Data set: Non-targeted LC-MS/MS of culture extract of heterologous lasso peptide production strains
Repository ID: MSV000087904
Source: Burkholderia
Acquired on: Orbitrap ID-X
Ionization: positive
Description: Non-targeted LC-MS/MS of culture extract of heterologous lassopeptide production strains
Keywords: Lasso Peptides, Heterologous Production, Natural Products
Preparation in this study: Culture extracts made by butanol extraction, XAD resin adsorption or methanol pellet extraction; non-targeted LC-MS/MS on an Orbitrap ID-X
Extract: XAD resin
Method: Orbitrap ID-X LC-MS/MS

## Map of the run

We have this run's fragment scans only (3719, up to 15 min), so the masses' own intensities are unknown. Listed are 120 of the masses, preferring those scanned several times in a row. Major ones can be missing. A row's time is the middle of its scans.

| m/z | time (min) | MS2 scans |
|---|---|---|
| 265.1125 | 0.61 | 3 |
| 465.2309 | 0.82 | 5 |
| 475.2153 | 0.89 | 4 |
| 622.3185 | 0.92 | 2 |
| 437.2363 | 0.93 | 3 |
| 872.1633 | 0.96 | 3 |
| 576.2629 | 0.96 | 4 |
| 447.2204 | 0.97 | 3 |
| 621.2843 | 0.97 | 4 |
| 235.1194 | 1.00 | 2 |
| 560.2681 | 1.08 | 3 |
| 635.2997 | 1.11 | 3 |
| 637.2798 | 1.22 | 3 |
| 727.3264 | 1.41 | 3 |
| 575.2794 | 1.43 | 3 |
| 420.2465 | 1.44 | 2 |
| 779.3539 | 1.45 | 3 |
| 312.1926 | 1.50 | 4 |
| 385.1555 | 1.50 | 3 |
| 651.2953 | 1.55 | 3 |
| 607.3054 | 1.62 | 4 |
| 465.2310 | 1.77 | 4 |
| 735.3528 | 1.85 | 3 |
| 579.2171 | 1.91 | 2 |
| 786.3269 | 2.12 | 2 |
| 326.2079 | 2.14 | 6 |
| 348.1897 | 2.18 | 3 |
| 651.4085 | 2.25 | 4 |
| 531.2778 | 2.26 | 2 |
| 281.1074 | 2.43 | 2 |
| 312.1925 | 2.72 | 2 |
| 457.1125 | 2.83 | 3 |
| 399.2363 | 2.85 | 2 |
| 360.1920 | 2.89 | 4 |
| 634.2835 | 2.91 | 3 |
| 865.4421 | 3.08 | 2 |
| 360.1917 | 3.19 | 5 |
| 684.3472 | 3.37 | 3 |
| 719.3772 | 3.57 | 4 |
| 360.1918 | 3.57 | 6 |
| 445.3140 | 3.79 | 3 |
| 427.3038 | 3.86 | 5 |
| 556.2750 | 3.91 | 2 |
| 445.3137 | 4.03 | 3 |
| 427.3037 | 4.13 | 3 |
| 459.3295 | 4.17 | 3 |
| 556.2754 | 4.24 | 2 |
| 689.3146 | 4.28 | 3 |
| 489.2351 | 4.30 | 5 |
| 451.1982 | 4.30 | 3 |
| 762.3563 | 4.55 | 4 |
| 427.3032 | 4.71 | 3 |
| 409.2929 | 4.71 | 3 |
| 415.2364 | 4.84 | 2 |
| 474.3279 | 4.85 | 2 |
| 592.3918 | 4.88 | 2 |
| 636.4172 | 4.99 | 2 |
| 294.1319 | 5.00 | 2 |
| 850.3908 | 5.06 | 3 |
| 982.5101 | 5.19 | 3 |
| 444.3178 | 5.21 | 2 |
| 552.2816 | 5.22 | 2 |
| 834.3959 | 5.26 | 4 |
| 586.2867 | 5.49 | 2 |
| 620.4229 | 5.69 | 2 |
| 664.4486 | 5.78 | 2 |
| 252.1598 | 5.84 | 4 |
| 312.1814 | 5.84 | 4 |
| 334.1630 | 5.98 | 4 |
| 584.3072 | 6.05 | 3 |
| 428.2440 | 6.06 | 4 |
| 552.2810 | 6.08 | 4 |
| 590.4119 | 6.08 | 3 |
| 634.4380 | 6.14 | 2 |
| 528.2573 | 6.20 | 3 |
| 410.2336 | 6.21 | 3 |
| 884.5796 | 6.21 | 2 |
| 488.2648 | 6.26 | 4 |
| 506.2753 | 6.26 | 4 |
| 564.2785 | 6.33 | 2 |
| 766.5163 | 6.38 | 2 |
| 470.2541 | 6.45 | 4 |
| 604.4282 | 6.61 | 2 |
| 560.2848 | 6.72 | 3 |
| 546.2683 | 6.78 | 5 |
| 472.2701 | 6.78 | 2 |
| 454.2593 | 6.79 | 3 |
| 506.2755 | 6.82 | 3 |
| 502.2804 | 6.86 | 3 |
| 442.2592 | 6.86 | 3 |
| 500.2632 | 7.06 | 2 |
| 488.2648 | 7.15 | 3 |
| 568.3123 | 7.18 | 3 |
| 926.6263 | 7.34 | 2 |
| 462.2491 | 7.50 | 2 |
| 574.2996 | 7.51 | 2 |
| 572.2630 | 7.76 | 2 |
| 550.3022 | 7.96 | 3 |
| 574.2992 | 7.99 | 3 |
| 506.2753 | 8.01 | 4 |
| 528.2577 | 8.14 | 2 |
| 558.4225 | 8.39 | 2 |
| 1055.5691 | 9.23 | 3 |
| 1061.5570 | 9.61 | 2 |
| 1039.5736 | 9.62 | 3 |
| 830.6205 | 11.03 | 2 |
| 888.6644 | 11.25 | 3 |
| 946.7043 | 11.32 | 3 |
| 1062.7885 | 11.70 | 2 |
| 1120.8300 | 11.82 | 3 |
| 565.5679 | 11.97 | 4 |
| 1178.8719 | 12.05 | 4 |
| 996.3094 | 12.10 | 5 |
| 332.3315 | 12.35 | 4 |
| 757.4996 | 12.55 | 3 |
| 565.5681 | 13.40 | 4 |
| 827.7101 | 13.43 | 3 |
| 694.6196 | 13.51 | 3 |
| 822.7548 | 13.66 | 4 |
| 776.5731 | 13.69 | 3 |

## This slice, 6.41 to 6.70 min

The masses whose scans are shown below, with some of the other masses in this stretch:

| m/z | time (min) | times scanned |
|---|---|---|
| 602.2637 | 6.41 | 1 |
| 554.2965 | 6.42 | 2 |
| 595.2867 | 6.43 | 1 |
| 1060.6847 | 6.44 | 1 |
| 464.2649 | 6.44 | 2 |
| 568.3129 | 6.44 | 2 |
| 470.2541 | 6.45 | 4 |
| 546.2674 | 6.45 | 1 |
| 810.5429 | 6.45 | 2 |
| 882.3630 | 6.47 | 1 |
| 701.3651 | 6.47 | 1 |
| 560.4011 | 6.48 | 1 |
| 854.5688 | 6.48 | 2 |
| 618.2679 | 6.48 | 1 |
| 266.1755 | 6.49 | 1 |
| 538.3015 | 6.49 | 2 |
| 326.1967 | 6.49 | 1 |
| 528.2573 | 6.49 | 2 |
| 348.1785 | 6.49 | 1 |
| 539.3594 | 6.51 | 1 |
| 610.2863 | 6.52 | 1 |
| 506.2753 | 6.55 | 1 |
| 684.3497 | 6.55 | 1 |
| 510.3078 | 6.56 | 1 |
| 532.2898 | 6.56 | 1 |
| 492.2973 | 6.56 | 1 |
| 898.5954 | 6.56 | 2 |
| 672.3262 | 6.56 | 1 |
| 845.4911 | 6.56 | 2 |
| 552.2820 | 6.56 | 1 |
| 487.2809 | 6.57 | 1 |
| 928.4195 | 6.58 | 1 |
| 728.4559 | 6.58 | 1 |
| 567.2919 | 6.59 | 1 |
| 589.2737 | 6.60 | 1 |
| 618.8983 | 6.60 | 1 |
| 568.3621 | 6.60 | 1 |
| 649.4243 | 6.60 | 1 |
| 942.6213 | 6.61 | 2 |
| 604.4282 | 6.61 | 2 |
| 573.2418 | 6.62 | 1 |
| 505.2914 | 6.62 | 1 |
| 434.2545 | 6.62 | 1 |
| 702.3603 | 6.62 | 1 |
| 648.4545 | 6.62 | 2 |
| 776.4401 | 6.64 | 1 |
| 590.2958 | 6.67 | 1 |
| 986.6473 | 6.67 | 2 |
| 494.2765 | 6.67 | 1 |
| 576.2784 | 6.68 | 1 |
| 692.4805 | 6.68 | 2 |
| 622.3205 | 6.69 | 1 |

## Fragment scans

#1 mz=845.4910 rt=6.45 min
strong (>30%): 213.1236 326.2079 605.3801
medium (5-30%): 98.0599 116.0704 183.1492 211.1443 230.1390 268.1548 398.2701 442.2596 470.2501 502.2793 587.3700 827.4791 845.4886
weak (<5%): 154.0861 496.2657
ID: By mass alone: 116.0704 C5H10NO2+, 98.0599 C5H8NO+. No confident formula. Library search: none.

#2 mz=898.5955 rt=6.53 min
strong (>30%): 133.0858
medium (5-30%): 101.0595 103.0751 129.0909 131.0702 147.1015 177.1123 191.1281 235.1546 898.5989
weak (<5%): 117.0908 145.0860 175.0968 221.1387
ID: By mass alone: 147.1015 C7H15O3+, 131.0702 C6H11O3+, 129.0909 C7H13O2+, 101.0595 C5H9O2+. No confident formula. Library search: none.

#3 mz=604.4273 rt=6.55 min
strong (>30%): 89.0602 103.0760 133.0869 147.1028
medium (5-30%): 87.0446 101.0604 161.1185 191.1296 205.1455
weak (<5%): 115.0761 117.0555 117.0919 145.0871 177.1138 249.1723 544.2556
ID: Ion C28H62NO12+, likely [M+NH4]+ of C28H58O12; structure open. (p = 0.94).
Assigned peaks:
  m/z 87.0446 C4H7O2+
  m/z 89.0602 C4H9O2+
  m/z 101.0604 C5H9O2+
  m/z 103.0760 C5H11O2+

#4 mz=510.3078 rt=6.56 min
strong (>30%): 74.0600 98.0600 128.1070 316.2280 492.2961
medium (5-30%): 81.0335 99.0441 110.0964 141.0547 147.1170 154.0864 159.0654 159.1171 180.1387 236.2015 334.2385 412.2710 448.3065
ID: Composition C27H44NO8+; not identified further. (p = 1.00).
Assigned peaks:
  m/z 74.0600 C3H8NO+
  m/z 81.0335 C5H5O+
  m/z 98.0600 C5H8NO+
  m/z 99.0441 C5H7O2+
  m/z 110.0964 C7H12N+
  m/z 128.1070 C7H14NO+
  m/z 141.0547 C7H9O3+
  m/z 147.1170 C11H15+
  m/z 154.0864 C8H12NO2+
  m/z 159.0654 C7H11O4+
  m/z 159.1171 C12H15+
  m/z 180.1387 C11H18NO+
  m/z 236.2015 C15H26NO+
  m/z 316.2280 C20H30NO2+ loss of C7H14O6
  m/z 334.2385 C20H32NO3+ loss of C7H12O5
  m/z 412.2710 C22H38NO6+ loss of C5H6O2
  m/z 448.3065 C26H42NO5+ loss of CH2O3
  m/z 492.2961 C27H42NO7+ loss of H2O

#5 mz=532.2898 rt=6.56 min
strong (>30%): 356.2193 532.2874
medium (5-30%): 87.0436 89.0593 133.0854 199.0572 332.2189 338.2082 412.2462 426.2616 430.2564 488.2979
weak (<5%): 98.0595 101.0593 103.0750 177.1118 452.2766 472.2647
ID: Composition C27H43NNaO8+; not identified further. This ion alone may not settle the call. (p = 0.98).
Assigned peaks:
  m/z 87.0436 C4H7O2+
  m/z 101.0593 C5H9O2+
  m/z 199.0572 C7H12NaO5+
  m/z 332.2189 C18H31NNaO3+
  m/z 338.2082 C20H29NNaO2+ loss of C7H14O6
  m/z 356.2193 C20H31NNaO3+ loss of C7H12O5
  m/z 412.2462 C23H35NNaO4+ loss of C4H8O4
  m/z 426.2616 C24H37NNaO4+ loss of C3H6O4
  m/z 430.2564 C23H37NNaO5+ loss of C4H6O3
  m/z 452.2766 C26H39NNaO4+ loss of CH4O4
  m/z 488.2979 C26H43NNaO6+ loss of CO2
  m/z 532.2874 C27H43NNaO8+ (precursor)

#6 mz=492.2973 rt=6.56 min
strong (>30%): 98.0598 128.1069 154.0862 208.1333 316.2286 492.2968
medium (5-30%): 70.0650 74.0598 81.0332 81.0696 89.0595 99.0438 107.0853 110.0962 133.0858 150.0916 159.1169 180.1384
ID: Composition C27H42NO7+; not identified further. (p = 1.00).
Assigned peaks:
  m/z 70.0650 C4H8N+
  m/z 74.0598 C3H8NO+
  m/z 81.0332 C5H5O+
  m/z 81.0696 C6H9+
  m/z 98.0598 C5H8NO+
  m/z 99.0438 C5H7O2+
  m/z 107.0853 C8H11+
  m/z 110.0962 C7H12N+
  m/z 128.1069 C7H14NO+
  m/z 150.0916 C9H12NO+
  m/z 154.0862 C8H12NO2+
  m/z 159.1169 C12H15+
  m/z 180.1384 C11H18NO+
  m/z 208.1333 C12H18NO2+
  m/z 316.2286 C20H30NO2+ loss of C7H12O5
  m/z 492.2968 C27H42NO7+ (precursor)

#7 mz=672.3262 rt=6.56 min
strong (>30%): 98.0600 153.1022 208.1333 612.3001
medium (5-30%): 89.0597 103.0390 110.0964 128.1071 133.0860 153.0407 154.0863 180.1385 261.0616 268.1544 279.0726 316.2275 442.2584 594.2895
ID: By mass alone: 154.0863 C8H12NO2+, 153.1022 C8H13N2O+, 128.1071 C7H14NO+, 110.0964 C7H12N+, 103.0390 C4H7O3+, 98.0600 C5H8NO+, 89.0597 C4H9O2+. Often a marker: 89.0597 (polyethylene glycol unit); isomers are possible. No confident formula. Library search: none.

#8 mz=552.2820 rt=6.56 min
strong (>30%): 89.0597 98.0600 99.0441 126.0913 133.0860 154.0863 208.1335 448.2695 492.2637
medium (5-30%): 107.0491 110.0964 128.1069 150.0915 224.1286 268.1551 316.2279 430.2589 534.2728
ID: Tentatively CC(=O)OC(C)C=CC(=O)NC1CC(C)C(CC=C(C)C=CC2OC(O)(CC(=O)O)CC3(CO3)C2O)OC1C or a related isomer (C28H41NO10, [M+H]+). (p = 0.51).
Assigned peaks:
  m/z 89.0597 C4H9O2+
  m/z 98.0600 C5H8NO+
  m/z 99.0441 C5H7O2+
  m/z 107.0491 C7H7O+
  m/z 110.0964 C7H12N+
  m/z 126.0913 C7H12NO+
  m/z 128.1069 C7H14NO+
  m/z 150.0915 C9H12NO+
  m/z 154.0863 C8H12NO2+
  m/z 208.1335 C12H18NO2+
  m/z 224.1286 C12H18NO3+
  m/z 268.1551 C14H22NO4+
  m/z 316.2279 C20H30NO2+
  m/z 430.2589 C25H36NO5+ loss of C3H6O5
  m/z 448.2695 C25H38NO6+ loss of C3H4O4
Candidates for C28H41NO10 [M+H]+, with the chance of each:
  CC(=O)OC(C)C=CC(=O)NC1CC(C)C(CC=C(C)C=CC2OC(O)(CC(=O)O)CC3(CO3)C2O)OC1C: 29%
  CC(=O)OC(C)C=CC(=O)NC1CC(C)C(CC=C(C)C=CC2OC(CC(=O)O)C(O)C3(CO3)C2O)OC1C (in silico): 6%
  something else: 65%

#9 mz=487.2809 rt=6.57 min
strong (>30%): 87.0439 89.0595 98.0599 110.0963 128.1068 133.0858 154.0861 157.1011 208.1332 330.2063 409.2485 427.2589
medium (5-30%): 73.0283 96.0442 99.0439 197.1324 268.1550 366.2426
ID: Ion C27H39N2O6+, likely [M+H]+ of C27H38N2O6; structure open. (p = 0.70).
Assigned peaks:
  m/z 73.0283 C3H5O2+
  m/z 87.0439 C4H7O2+
  m/z 96.0442 C5H6NO+
  m/z 98.0599 C5H8NO+
  m/z 99.0439 C5H7O2+
  m/z 110.0963 C7H12N+
  m/z 128.1068 C7H14NO+
  m/z 154.0861 C8H12NO2+
  m/z 157.1011 C12H13+
  m/z 197.1324 C15H17+
  m/z 208.1332 C12H18NO2+
  m/z 268.1550 C14H22NO4+
  m/z 330.2063 C20H28NO3+ loss of C7H11NO3
  m/z 366.2426 C24H32NO2+ loss of C3H7NO4
  m/z 409.2485 C25H33N2O3+ loss of C2H6O3
  m/z 427.2589 C25H35N2O4+ loss of C2H4O2

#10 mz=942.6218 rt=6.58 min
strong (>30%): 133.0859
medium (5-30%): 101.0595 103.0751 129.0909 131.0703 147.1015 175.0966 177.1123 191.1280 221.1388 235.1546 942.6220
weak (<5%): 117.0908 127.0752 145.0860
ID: By mass alone: 147.1015 C7H15O3+, 131.0703 C6H11O3+, 129.0909 C7H13O2+, 101.0595 C5H9O2+. No confident formula. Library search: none.

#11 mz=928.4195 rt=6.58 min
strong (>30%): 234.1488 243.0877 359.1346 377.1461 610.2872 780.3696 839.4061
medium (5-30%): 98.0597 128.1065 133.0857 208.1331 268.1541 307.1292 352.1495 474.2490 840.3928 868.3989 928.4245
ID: Neutral losses: C2H4O2 to 868.3989. No confident formula. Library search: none.

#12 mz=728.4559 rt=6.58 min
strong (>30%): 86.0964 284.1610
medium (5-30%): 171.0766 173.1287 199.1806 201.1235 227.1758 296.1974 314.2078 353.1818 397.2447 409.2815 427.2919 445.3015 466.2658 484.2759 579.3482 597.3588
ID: By mass alone: 173.1287 C8H17N2O2+, 171.0766 C7H11N2O3+, 86.0964 C5H12N+. Often a marker: 86.0964 (leucine or isoleucine immonium); isomers are possible. No confident formula. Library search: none.

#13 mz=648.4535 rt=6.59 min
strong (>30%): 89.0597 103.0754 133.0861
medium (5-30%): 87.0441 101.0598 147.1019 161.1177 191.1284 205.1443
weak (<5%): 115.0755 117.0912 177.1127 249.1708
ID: Ion C30H66NO13+, likely [M+NH4]+ of C30H62O13; structure open. (p = 0.88). Class: Organooxygen compounds.
Assigned peaks:
  m/z 87.0441 C4H7O2+
  m/z 89.0597 C4H9O2+
  m/z 101.0598 C5H9O2+
  m/z 103.0754 C5H11O2+
  m/z 147.1019 C7H15O3+
  m/z 161.1177 C8H17O3+
  m/z 191.1284 C9H19O4+
  m/z 205.1443 C10H21O4+

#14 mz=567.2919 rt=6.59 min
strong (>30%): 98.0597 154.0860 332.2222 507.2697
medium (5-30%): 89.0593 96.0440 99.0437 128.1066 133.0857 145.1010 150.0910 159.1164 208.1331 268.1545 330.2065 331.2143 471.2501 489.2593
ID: Ion formula probably C28H43N2O10+. A better scan would help confirm this. (p = 0.71).
Assigned peaks:
  m/z 89.0593 C4H9O2+
  m/z 96.0440 C5H6NO+
  m/z 98.0597 C5H8NO+
  m/z 99.0437 C5H7O2+
  m/z 128.1066 C7H14NO+
  m/z 145.1010 C11H13+
  m/z 150.0910 C9H12NO+
  m/z 154.0860 C8H12NO2+
  m/z 159.1164 C12H15+
  m/z 208.1331 C12H18NO2+
  m/z 268.1545 C14H22NO4+
  m/z 330.2065 C20H28NO3+
  m/z 331.2143 C20H29NO3+•
  m/z 332.2222 C20H30NO3+
  m/z 471.2501 C26H35N2O6+
  m/z 489.2593 C26H37N2O7+ loss of C2H6O3
  m/z 507.2697 C26H39N2O8+ loss of C2H4O2

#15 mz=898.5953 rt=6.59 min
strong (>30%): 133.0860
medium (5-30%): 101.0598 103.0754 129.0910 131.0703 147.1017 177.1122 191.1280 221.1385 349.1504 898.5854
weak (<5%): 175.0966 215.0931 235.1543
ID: By mass alone: 147.1017 C7H15O3+, 131.0703 C6H11O3+, 129.0910 C7H13O2+, 103.0754 C5H11O2+, 101.0598 C5H9O2+. No confident formula. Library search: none.

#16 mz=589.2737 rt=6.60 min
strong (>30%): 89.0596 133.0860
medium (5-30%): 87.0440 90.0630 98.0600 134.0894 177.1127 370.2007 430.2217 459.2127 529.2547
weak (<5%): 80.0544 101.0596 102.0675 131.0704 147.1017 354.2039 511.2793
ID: Ion formula probably C28H42N2NaO10+. This ion alone may not settle the call. (p = 0.68).
Assigned peaks:
  m/z 87.0440 C4H7O2+
  m/z 89.0596 C4H9O2+
  m/z 98.0600 C5H8NO+
  m/z 101.0596 C5H9O2+
  m/z 177.1127 C8H17O4+

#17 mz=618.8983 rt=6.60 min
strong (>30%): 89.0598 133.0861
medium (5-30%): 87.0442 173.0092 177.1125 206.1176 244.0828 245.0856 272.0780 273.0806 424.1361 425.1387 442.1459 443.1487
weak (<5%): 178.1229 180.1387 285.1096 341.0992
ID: By mass alone: 89.0598 C4H9O2+, 87.0442 C4H7O2+. Often a marker: 89.0598 (polyethylene glycol unit); isomers are possible. No confident formula. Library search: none.

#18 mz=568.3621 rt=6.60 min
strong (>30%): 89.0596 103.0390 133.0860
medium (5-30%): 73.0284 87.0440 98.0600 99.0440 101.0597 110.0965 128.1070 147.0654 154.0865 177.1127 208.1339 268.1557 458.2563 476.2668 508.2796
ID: By mass alone: 154.0865 C8H12NO2+, 147.0654 C6H11O4+, 128.1070 C7H14NO+, 110.0965 C7H12N+, 103.0390 C4H7O3+, 101.0597 C5H9O2+, 99.0440 C5H7O2+, 98.0600 C5H8NO+, 89.0596 C4H9O2+, 87.0440 C4H7O2+, 73.0284 C3H5O2+. Often a marker: 89.0596 (polyethylene glycol unit); isomers are possible. No confident formula. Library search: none.

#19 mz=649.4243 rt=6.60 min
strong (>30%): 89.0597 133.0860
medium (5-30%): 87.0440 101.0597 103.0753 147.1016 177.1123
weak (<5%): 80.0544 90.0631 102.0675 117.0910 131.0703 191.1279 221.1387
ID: Ion formula probably C29H62NO14+. What was isolated is the M+1 isotope of that ion. (p = 0.63)

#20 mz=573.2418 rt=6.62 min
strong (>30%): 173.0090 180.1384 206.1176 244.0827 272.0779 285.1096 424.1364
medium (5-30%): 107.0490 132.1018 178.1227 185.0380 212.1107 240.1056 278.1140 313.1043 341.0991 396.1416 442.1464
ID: By mass alone: 132.1018 C6H14NO2+, 107.0490 C7H7O+. No confident formula. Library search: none.

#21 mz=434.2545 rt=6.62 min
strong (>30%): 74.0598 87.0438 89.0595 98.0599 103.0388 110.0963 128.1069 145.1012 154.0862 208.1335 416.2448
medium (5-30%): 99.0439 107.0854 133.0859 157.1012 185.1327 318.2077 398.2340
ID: Composition C24H36NO6+; not identified further. (p = 0.99).
Assigned peaks:
  m/z 74.0598 C3H8NO+
  m/z 87.0438 C4H7O2+
  m/z 98.0599 C5H8NO+
  m/z 99.0439 C5H7O2+
  m/z 103.0388 C4H7O3+
  m/z 107.0854 C8H11+
  m/z 110.0963 C7H12N+
  m/z 128.1069 C7H14NO+
  m/z 145.1012 C11H13+
  m/z 154.0862 C8H12NO2+
  m/z 157.1012 C12H13+
  m/z 185.1327 C14H17+
  m/z 208.1335 C12H18NO2+
  m/z 318.2077 C19H28NO3+ loss of C5H8O3
  m/z 398.2340 C24H32NO4+ loss of 2 H2O
  m/z 416.2448 C24H34NO5+ loss of H2O

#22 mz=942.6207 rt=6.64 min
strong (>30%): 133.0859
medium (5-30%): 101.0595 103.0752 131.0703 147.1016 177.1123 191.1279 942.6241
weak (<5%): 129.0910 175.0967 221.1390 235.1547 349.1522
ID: By mass alone: 147.1016 C7H15O3+, 131.0703 C6H11O3+, 103.0752 C5H11O2+, 101.0595 C5H9O2+. No confident formula. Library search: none.

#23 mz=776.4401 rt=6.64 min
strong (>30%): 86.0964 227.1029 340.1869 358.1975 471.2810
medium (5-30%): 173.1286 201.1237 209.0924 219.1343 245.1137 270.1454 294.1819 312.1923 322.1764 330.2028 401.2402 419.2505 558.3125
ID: By mass alone: 173.1286 C8H17N2O2+, 86.0964 C5H12N+. Often a marker: 86.0964 (leucine or isoleucine immonium); isomers are possible. No confident formula. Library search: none.

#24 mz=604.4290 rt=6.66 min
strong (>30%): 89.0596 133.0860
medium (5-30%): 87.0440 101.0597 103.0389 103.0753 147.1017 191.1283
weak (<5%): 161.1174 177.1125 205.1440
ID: Ion C28H62NO12+, likely [M+NH4]+ of C28H58O12; structure open. (p = 0.94). Class: Organooxygen compounds.
Assigned peaks:
  m/z 87.0440 C4H7O2+
  m/z 89.0596 C4H9O2+
  m/z 101.0597 C5H9O2+
  m/z 103.0389 C4H7O3+
  m/z 103.0753 C5H11O2+
  m/z 147.1017 C7H15O3+
  m/z 191.1283 C9H19O4+
  m/z 205.1440 C10H21O4+

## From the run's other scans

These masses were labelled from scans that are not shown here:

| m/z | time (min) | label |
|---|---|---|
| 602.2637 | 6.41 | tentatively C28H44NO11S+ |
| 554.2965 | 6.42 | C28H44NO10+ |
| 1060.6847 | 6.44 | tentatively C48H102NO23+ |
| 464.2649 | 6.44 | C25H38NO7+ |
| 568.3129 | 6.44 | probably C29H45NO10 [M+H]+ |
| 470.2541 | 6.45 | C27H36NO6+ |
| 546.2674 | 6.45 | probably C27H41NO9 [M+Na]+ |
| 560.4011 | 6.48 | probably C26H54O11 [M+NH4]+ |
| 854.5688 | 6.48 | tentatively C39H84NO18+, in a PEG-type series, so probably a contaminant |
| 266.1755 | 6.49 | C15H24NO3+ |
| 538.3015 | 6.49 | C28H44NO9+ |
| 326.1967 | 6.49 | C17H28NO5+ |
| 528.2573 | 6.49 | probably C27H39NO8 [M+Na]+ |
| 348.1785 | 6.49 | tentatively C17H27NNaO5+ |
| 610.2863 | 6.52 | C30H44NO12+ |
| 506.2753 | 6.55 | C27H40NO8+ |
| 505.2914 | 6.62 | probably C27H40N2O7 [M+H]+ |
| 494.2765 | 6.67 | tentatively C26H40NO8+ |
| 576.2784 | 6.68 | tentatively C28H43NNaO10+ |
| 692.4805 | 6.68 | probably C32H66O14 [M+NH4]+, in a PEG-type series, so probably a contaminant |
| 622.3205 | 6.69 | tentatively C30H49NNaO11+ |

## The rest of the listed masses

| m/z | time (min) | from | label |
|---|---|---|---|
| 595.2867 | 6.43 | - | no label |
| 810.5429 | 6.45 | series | probably an ethoxylated polymer, one of a series 44.026 Da apart in neutral mass |
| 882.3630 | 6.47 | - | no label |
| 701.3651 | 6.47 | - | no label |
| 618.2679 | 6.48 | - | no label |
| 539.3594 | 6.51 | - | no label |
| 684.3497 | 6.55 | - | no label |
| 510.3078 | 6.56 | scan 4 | C27H44NO8+ |
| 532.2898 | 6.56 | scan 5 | probably C27H43NNaO8+ |
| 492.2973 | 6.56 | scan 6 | C27H42NO7+ |
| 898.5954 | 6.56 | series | probably an ethoxylated polymer, one of a series 44.026 Da apart in neutral mass |
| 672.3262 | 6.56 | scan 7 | no label |
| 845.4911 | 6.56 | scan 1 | no label |
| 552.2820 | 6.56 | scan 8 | tentatively CC(=O)OC(C)C=CC(=O)NC1CC(C)C(CC=C(C)C=CC2OC(O)(CC(=O)O)CC3(CO3)C2O)OC1C or an isomer, C28H41NO10 [M+H]+ |
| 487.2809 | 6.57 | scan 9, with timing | probably [M+H-H2O]+ of the molecule that gives 505.2914 (C27H40N2O7) |
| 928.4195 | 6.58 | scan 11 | no label |
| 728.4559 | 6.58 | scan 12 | no label |
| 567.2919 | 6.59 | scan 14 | tentatively C28H43N2O10+ |
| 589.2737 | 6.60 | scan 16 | tentatively C28H42N2NaO10+ |
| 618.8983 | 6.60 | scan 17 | no label |
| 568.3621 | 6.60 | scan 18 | no label |
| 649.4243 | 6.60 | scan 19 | perhaps an isotope peak of C29H62NO14+ |
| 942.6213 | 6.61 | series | probably an ethoxylated polymer, one of a series 44.026 Da apart in neutral mass |
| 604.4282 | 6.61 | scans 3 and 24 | probably C28H58O12 [M+NH4]+, in a PEG-type series, so probably a contaminant |
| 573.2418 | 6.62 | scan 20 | no label |
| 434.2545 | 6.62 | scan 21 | C24H36NO6+ |
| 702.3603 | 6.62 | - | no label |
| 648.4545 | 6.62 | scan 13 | probably C30H62O13 [M+NH4]+, in a PEG-type series, so probably a contaminant |
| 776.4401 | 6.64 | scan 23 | no label |
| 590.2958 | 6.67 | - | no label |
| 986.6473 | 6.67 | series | probably an ethoxylated polymer, one of a series 44.026 Da apart in neutral mass |

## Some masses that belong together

- At 6.62 min, 2 masses probably come from one molecule, C27H40N2O7: 505.2914 [M+H]+ and 487.2809 [M+H-H2O]+.